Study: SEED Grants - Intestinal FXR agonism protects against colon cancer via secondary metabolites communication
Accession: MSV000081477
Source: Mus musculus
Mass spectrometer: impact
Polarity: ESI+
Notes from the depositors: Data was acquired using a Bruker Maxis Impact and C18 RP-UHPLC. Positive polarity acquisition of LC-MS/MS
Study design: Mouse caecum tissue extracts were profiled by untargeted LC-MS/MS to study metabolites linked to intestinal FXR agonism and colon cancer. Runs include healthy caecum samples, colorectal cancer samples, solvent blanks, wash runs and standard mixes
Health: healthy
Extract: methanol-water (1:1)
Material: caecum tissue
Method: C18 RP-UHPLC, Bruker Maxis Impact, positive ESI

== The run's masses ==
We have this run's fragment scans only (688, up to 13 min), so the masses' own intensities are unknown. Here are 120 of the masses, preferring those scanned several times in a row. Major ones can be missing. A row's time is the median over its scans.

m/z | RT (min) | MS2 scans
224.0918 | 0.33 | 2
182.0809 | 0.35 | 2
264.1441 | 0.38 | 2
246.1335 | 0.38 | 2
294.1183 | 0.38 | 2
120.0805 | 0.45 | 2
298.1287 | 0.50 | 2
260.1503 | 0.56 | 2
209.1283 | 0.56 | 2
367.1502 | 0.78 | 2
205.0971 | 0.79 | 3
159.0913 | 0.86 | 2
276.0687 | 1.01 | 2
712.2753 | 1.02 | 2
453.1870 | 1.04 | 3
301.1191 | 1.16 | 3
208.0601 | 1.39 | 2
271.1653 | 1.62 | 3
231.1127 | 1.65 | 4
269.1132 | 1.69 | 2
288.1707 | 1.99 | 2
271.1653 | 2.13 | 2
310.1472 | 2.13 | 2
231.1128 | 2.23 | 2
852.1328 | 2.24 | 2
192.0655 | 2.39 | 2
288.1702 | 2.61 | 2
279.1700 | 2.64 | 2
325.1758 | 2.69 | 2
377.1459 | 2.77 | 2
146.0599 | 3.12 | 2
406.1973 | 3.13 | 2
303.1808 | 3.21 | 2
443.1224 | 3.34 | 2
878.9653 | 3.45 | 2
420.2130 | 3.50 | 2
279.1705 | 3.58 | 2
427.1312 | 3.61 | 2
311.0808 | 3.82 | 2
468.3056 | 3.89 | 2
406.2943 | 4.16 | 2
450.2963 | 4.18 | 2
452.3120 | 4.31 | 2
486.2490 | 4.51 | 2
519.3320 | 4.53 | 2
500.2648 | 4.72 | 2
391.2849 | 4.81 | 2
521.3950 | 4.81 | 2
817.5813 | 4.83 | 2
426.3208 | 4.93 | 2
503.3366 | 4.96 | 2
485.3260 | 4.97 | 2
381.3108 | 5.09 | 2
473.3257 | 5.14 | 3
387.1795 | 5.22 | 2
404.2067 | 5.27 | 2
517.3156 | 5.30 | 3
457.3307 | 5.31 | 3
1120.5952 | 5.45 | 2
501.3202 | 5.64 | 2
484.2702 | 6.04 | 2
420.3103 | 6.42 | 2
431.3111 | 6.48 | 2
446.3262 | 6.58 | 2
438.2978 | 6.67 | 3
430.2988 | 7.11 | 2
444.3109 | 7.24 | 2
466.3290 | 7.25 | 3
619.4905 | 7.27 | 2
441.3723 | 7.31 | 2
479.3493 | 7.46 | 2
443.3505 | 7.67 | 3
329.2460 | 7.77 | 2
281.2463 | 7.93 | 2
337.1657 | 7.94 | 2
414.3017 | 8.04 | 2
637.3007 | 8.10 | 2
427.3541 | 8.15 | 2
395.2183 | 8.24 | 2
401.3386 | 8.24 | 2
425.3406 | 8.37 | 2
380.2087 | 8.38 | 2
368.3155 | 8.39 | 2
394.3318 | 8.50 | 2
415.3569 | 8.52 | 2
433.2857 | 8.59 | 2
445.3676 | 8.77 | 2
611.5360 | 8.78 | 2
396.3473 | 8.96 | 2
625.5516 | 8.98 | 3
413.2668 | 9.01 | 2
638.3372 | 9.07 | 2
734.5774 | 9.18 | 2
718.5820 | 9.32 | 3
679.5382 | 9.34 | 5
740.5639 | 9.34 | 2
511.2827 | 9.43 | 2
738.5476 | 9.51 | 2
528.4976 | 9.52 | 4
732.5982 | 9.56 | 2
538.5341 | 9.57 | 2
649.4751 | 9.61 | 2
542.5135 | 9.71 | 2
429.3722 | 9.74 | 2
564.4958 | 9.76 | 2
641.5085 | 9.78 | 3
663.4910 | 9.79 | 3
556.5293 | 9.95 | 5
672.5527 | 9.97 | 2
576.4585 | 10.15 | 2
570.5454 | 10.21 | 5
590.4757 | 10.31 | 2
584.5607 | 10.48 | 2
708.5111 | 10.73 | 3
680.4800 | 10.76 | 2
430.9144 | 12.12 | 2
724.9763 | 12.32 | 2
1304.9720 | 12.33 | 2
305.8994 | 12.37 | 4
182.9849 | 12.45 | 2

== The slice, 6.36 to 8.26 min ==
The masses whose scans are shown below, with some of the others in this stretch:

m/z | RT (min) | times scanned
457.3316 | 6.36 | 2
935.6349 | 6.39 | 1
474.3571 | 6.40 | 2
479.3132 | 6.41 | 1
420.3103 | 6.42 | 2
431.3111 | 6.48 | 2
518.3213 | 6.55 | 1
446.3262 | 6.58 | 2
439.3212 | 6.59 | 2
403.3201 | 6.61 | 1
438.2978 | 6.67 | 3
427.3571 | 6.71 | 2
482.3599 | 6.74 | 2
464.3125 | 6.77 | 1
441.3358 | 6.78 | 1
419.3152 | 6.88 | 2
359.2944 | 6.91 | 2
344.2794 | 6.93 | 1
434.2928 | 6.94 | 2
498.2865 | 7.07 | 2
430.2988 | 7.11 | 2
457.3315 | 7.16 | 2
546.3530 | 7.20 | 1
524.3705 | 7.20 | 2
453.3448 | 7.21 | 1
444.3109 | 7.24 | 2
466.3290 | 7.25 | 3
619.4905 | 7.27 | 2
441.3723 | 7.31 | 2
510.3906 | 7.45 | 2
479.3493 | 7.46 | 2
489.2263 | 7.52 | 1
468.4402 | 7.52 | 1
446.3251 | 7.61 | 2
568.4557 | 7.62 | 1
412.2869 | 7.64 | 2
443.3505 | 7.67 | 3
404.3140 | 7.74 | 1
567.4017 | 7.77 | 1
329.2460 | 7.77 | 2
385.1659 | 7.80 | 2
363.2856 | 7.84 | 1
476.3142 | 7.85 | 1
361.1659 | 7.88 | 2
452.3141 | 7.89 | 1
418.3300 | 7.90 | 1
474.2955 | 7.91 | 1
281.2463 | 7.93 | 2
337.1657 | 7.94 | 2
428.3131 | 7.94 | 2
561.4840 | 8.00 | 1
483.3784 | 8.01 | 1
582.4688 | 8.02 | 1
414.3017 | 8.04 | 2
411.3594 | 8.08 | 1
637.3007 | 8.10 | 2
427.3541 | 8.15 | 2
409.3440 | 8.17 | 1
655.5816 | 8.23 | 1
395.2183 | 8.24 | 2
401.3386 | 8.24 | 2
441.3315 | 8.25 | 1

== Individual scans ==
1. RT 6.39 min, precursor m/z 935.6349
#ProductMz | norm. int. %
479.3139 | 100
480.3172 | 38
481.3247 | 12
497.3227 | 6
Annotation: Ion formula probably C58H88NaO8+.
Assigned peaks: 497.3227: C29H46NaO5+

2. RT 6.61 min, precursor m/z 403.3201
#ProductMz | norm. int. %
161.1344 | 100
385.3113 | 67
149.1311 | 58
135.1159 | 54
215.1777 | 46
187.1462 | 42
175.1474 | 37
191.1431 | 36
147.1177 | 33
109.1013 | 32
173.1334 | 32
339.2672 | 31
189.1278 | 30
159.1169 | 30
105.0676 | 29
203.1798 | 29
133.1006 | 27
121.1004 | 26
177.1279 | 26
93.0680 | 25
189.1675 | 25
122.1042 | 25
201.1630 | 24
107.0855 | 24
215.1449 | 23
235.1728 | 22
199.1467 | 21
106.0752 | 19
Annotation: Ion formula C26H43O3+; adduct and structure open.

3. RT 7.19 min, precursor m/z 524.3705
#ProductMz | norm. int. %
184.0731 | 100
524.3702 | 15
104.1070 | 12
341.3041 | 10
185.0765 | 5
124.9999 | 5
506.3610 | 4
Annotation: Lipid: LPC 18:0 (C26H54NO7P, [M+H]+).
Assigned peaks: 524.3702: precursor; 506.3610: C26H53NO6P+ (loss of H2O); 341.3041: C21H41O3+; 184.0731: C5H15NO4P+; 124.9999: C2H6O4P+; 104.1070: C5H14NO+

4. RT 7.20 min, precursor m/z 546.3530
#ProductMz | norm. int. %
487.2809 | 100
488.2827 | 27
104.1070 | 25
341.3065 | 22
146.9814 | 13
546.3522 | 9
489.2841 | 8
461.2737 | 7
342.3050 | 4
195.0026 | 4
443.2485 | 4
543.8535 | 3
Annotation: Appears at about the same time as scan 3, and together they fit one molecule, C26H54NO7P, as [M+H]+ there and [M+Na]+ here. Level 3: C26H54NO7P | [M+Na]+ | LPC 18:0 or isomer. Class: lysophosphatidylcholine.
Assigned peaks: 546.3522: precursor; 487.2809: C23H45NaO7P+ (loss of C3H9N); 341.3065: C24H39N+•; 146.9814: C2H5NaO4P+; 104.1070: C5H14NO+

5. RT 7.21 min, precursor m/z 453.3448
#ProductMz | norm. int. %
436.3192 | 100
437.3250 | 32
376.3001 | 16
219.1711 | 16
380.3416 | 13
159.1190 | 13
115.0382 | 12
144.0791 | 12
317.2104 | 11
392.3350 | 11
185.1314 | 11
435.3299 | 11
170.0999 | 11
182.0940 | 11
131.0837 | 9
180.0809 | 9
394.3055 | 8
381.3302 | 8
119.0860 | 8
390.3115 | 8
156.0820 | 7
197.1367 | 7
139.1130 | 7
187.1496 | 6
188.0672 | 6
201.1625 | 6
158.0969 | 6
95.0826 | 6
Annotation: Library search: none. Formula candidates: C27H46N2NaO2+, score 0.16; C23H50ClN2O4+, score 0.08. Losses from the precursor: NH3 to 436.3192. Fragments with one fitting formula: 119.0860 C9H11+, 115.0382 C5H7O3+.

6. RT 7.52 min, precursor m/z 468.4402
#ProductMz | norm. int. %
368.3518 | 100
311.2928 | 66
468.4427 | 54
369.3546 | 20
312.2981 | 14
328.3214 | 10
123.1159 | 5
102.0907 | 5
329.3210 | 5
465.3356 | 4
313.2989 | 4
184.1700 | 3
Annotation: [M+H]+ of C29H57NO3; a weak lead is CCCCCCCCCCCCCCCCCC(=O)OCCN1C(C)(C)CC(O)CC1(C)C or something close to it. Class: Fatty Acyls.
Assigned peaks: 468.4427: precursor; 368.3518: C23H46NO2+; 328.3214: C20H42NO2+; 311.2928: C20H39O2+; 123.1159: C9H15+; 102.0907: C5H12NO+

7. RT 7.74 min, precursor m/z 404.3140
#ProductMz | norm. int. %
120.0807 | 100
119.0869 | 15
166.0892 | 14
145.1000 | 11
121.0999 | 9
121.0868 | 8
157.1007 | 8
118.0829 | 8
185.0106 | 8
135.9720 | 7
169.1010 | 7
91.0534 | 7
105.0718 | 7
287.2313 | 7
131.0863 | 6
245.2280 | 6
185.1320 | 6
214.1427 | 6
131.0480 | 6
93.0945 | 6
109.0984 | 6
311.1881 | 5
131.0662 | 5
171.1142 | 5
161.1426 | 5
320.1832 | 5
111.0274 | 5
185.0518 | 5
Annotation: [M+H]+ of C25H41NO3; probably Phe-C16:0, CCCCCCCCCCCCCCCC(=O)NC(Cc1ccccc1)C(=O)O or a near isomer. Class: Carboxylic acids and derivatives.
Assigned peaks: 214.1427: C11H20NO3+; 185.1320: C14H17+; 169.1010: C13H13+; 157.1007: C12H13+; 145.1000: C11H13+; 131.0863: C10H11+; 131.0480: C9H7O+; 120.0807: C8H10N+; 91.0534: C7H7+
Possible structures for C25H41NO3 [M+H]+ (probability): Phe-C16:0, CCCCCCCCCCCCCCCC(=O)NC(Cc1ccccc1)C(=O)O (0.37); none of these (0.63)

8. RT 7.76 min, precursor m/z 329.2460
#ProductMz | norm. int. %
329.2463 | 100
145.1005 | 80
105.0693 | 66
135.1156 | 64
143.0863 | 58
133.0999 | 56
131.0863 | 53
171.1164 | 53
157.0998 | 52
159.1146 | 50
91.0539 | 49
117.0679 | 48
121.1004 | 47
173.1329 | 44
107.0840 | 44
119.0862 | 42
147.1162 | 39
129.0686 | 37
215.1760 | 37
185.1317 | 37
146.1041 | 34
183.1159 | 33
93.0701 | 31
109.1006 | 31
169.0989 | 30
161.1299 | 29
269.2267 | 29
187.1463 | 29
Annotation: Ion formula C22H33O2+; adduct and structure open. This scan alone may not settle the call.

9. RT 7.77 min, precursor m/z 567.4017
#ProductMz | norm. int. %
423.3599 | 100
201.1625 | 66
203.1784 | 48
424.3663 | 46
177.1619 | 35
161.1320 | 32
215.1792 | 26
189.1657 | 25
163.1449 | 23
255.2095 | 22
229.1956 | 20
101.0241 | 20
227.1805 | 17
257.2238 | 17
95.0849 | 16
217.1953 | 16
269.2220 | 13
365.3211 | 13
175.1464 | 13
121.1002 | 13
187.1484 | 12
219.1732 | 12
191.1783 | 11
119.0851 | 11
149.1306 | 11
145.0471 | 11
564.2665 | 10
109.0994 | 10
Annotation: Ion formula probably C36H55O5+.
Assigned peaks: 423.3599: C30H47O+; 365.3211: C27H41+; 255.2095: C19H27+; 229.1956: C17H25+; 219.1732: C15H23O+; 217.1953: C16H25+; 215.1792: C16H23+; 203.1784: C15H23+; 201.1625: C15H21+; 191.1783: C14H23+; 187.1484: C14H19+; 161.1320: C12H17+; 121.1002: C9H13+; 119.0851: C9H11+; 101.0241: C4H5O3+; 95.0849: C7H11+
Possible structures for C36H56O6 [M+H-H2O]+ (probability): CC1=C(O)C(=O)CC(OC2CC(C)(C)CC3C4=CCC5C6(C)CCC(O)C(C)(CO)C6CCC5(C)C4(C)CCC23C)O1 (0.14); none of these (0.86)

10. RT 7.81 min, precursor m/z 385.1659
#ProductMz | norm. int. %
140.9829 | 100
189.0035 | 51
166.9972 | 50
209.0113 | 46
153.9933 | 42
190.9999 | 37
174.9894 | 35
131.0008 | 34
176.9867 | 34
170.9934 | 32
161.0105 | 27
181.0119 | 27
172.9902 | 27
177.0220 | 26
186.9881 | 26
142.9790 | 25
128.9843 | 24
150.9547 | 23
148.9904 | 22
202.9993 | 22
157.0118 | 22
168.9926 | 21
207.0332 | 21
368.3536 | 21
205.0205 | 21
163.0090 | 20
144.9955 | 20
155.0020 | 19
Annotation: Likely metal adduct ion.

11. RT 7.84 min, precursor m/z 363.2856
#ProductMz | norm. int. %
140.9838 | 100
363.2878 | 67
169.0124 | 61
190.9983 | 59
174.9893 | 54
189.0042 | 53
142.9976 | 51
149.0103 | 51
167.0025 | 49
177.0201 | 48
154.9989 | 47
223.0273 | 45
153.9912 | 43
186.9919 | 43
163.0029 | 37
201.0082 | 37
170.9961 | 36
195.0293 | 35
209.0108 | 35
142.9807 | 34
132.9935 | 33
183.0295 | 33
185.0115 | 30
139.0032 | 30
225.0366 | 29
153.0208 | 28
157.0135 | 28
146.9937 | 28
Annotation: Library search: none. No formula scored well. Fragments with one fitting formula: 157.0135 C6H5O5+, 142.9976 C5H3O5+.

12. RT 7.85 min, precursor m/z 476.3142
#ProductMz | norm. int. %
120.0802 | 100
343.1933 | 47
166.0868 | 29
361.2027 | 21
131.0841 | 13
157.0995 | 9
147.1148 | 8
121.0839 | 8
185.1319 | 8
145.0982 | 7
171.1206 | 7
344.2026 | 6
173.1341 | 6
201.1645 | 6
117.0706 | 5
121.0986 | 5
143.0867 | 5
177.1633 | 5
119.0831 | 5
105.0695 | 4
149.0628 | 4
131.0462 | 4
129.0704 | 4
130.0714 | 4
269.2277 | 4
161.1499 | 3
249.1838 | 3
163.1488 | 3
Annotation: Tentatively the lipid FA 22:6 amide of phenylalanine (C31H41NO3, [M+H]+).
Assigned peaks: 361.2027: C24H27NO2+•; 343.1933: C24H25NO+•; 185.1319: C14H17+; 177.1633: C13H21+; 166.0868: C9H12NO2+; 129.0704: C10H9+; 120.0802: C8H10N+; 117.0706: C9H9+; 105.0695: C8H9+

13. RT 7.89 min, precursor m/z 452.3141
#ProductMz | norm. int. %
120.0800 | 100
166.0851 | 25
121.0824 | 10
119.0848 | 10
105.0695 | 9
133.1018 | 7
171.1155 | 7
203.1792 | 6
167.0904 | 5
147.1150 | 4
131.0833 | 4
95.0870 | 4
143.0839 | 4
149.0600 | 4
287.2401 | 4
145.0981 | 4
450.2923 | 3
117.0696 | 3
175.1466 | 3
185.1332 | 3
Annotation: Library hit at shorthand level: FA 20:4 amide of phenylalanine | C29H41NO3 | [M+H]+. Belongs to N-acyl amide.
Assigned peaks: 203.1792: C15H23+; 166.0851: C9H12NO2+; 149.0600: C9H9O2+; 133.1018: C10H13+; 120.0800: C8H10N+; 119.0848: C9H11+; 117.0696: C9H9+; 105.0695: C8H9+

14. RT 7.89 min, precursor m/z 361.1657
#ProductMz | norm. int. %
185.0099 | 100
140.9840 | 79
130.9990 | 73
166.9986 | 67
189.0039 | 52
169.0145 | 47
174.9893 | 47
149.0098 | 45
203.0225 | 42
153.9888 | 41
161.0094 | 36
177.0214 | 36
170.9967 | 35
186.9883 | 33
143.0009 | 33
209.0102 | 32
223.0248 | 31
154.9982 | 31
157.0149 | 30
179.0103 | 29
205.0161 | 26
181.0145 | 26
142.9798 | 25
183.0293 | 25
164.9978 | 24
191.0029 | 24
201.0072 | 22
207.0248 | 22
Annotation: Likely metal adduct ion.

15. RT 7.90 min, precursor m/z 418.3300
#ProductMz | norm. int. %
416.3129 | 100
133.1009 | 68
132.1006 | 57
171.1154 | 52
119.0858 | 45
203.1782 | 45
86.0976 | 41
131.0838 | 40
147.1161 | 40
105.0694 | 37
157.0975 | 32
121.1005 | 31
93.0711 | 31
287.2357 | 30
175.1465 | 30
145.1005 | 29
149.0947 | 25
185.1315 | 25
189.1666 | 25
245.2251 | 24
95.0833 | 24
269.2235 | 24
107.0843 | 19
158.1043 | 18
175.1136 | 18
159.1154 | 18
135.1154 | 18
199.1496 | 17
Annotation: Ion formula probably C26H44NO3+. This scan alone may not settle the call.

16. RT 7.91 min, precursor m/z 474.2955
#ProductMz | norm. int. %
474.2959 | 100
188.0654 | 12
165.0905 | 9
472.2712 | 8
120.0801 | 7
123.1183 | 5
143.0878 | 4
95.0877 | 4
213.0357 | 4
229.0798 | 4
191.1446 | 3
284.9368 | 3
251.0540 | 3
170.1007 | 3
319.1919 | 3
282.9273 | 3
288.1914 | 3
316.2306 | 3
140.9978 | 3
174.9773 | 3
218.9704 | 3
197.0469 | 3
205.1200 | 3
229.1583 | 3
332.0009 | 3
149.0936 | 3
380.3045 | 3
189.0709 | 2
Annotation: Appears at about the same time as scan 13, and together they fit one molecule, C29H41NO3, as [M+H]+ there and [M+Na]+ here. That would make the ion C29H41NNaO3+.

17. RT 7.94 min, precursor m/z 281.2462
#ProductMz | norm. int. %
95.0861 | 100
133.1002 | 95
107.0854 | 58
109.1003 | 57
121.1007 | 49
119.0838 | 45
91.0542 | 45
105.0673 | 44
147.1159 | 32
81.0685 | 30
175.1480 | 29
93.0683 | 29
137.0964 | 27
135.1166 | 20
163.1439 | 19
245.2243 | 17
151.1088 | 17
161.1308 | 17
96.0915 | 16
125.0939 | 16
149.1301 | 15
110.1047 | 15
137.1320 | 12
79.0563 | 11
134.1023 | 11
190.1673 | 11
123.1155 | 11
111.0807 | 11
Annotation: Ion formula probably C18H33O2+. This scan alone may not settle the call.
Assigned peaks: 147.1159: C11H15+; 137.1320: C10H17+; 137.0964: C9H13O+; 135.1166: C10H15+; 133.1002: C10H13+; 121.1007: C9H13+; 111.0807: C7H11O+; 109.1003: C8H13+; 107.0854: C8H11+; 95.0861: C7H11+; 91.0542: C7H7+

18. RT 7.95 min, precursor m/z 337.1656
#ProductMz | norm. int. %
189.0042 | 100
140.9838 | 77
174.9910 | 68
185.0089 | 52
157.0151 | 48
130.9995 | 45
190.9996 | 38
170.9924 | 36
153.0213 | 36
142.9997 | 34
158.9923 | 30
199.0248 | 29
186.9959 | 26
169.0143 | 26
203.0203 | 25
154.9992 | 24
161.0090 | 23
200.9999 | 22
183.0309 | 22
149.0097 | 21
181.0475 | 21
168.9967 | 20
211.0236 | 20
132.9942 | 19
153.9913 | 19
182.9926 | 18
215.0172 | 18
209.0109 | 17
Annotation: Likely metal adduct ion.

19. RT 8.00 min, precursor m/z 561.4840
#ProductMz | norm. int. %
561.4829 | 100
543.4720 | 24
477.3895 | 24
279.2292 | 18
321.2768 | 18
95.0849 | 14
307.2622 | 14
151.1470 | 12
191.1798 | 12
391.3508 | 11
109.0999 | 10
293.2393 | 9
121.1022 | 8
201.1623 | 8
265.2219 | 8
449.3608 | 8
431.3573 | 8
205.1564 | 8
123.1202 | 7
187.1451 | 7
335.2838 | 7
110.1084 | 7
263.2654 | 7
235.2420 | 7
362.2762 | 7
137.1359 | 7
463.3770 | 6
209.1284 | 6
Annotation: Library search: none. No formula scored well. Losses from the precursor: H2O to 543.4720. Fragments with one fitting formula: 95.0849 C7H11+.

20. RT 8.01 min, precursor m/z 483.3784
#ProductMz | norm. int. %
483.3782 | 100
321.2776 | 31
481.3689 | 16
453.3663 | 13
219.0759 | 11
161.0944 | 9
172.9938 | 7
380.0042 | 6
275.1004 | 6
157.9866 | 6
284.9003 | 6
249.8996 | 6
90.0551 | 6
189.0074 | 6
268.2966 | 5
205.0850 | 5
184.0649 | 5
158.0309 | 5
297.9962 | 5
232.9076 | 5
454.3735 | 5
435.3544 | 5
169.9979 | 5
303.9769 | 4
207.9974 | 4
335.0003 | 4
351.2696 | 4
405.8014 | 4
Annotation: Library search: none. No formula scored well. Losses from the precursor: CH2O to 453.3663. Fragments with one fitting formula: 90.0551 C3H8NO2+.

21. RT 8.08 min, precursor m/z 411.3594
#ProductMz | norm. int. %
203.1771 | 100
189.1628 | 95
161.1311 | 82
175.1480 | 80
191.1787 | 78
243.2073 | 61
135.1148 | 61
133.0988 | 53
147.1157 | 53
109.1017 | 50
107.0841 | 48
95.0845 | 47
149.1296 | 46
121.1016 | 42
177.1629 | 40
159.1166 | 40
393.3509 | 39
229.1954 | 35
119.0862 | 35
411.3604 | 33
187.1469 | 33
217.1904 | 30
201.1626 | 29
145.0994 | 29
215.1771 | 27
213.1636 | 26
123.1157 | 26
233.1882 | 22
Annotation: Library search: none. No formula scored well. Fragments with one fitting formula: 159.1166 C12H15+, 121.1016 C9H13+.

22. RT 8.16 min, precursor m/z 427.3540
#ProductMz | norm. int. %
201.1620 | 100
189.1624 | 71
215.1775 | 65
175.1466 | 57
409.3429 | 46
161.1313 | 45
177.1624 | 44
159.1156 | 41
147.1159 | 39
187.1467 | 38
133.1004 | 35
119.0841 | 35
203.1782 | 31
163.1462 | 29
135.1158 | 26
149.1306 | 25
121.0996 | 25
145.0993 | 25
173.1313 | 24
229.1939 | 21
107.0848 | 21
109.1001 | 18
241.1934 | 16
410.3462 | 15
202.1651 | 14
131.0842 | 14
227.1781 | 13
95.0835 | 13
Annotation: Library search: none. No formula scored well. Losses from the precursor: H2O to 409.3429. Fragments with one fitting formula: 147.1159 C11H15+, 133.1004 C10H13+, 107.0848 C8H11+.

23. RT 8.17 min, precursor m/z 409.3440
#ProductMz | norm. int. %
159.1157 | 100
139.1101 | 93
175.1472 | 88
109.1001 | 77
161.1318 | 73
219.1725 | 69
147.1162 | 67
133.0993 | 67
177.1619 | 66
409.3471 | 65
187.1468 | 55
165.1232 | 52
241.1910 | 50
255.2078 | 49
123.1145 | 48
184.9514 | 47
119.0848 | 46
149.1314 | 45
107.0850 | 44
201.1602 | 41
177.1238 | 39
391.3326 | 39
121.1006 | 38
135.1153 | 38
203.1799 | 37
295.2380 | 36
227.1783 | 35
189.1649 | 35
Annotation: Ion formula C29H45O+; adduct and structure open. This scan alone may not settle the call.

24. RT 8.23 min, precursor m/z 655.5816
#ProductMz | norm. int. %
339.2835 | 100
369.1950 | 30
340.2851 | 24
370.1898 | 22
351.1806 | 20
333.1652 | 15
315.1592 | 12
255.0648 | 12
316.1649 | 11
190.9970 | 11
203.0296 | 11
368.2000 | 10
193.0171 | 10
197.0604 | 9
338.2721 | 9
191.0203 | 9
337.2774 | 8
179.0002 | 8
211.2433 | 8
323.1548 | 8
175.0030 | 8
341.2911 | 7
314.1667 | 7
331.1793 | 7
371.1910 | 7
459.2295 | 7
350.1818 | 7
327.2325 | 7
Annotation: Ion formula probably C38H80NaO6+. This scan alone may not settle the call. Much of the strong signal is not assigned to this ion.

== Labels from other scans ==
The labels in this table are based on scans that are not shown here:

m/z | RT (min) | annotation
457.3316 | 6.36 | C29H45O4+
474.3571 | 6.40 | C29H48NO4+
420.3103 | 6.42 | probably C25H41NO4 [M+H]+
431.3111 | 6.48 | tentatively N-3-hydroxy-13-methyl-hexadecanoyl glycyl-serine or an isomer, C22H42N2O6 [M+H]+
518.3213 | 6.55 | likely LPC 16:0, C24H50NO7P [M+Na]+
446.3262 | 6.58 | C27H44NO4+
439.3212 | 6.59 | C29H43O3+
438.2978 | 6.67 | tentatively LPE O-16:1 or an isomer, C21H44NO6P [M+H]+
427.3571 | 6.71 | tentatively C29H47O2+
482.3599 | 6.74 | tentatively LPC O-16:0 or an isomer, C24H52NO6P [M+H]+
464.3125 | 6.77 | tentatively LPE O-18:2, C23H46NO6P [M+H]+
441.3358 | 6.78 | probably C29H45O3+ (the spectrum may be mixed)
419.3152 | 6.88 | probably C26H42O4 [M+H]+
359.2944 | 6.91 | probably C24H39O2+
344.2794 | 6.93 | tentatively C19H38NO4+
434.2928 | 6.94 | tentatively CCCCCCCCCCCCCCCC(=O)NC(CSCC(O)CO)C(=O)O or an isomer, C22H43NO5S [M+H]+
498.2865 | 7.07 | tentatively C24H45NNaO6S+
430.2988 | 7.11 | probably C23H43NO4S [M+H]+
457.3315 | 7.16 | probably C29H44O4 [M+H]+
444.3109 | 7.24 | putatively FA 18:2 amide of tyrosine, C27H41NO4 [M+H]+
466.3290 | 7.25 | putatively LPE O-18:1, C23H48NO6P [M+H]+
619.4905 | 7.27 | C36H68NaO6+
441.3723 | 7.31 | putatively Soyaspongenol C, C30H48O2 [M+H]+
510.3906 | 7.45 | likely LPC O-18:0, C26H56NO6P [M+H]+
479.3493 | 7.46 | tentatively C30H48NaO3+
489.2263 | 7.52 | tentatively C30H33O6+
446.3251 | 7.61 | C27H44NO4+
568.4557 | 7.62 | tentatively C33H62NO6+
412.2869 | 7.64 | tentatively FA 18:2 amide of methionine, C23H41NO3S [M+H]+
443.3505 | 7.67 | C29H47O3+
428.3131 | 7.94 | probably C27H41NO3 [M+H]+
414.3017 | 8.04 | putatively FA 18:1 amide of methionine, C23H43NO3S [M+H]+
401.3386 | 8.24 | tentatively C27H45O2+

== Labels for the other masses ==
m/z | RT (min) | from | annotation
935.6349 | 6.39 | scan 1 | tentatively C58H88NaO8+
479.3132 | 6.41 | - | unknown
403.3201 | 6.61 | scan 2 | probably C26H43O3+
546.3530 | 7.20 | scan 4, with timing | probably [M+Na]+ of the molecule that gives 524.3705 (LPC 18:0)
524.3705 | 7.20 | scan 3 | LPC 18:0, C26H54NO7P [M+H]+
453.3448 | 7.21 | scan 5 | unknown
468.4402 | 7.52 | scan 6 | tentatively CCCCCCCCCCCCCCCCCC(=O)OCCN1C(C)(C)CC(O)CC1(C)C or an isomer, C29H57NO3 [M+H]+, usually a lab contaminant
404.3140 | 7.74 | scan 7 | likely Phe-C16:0 or an isomer, C25H41NO3 [M+H]+
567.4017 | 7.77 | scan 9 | tentatively C36H55O5+
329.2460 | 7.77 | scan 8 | probably C22H33O2+
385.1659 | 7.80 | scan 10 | probably a metal adduct ion
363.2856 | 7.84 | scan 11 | unknown
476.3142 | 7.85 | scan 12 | tentatively FA 22:6 amide of phenylalanine, C31H41NO3 [M+H]+
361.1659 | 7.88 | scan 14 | probably a metal adduct ion
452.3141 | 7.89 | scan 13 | putatively FA 20:4 amide of phenylalanine, C29H41NO3 [M+H]+
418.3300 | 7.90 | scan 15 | tentatively C26H44NO3+
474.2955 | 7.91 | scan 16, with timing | probably [M+Na]+ of the molecule that gives 452.3141 (putatively FA 20:4 amide of phenylalanine)
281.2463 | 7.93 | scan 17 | tentatively C18H33O2+
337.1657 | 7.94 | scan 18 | probably a metal adduct ion
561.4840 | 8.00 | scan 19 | unknown
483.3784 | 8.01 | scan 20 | unknown
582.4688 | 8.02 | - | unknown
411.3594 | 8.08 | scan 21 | unknown
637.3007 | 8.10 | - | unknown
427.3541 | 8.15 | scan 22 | unknown
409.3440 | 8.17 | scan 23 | probably C29H45O+
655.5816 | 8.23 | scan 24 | tentatively C38H80NaO6+ (the spectrum may be mixed)
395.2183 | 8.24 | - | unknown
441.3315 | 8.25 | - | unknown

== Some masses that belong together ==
- At 7.20 min, 2 masses probably come from one molecule, LPC 18:0 (C26H54NO7P): 524.3705 [M+H]+ and 546.3530 [M+Na]+.
- At 7.89 min, 2 masses probably come from one molecule, putatively FA 20:4 amide of phenylalanine (C29H41NO3): 452.3141 [M+H]+ and 474.2955 [M+Na]+.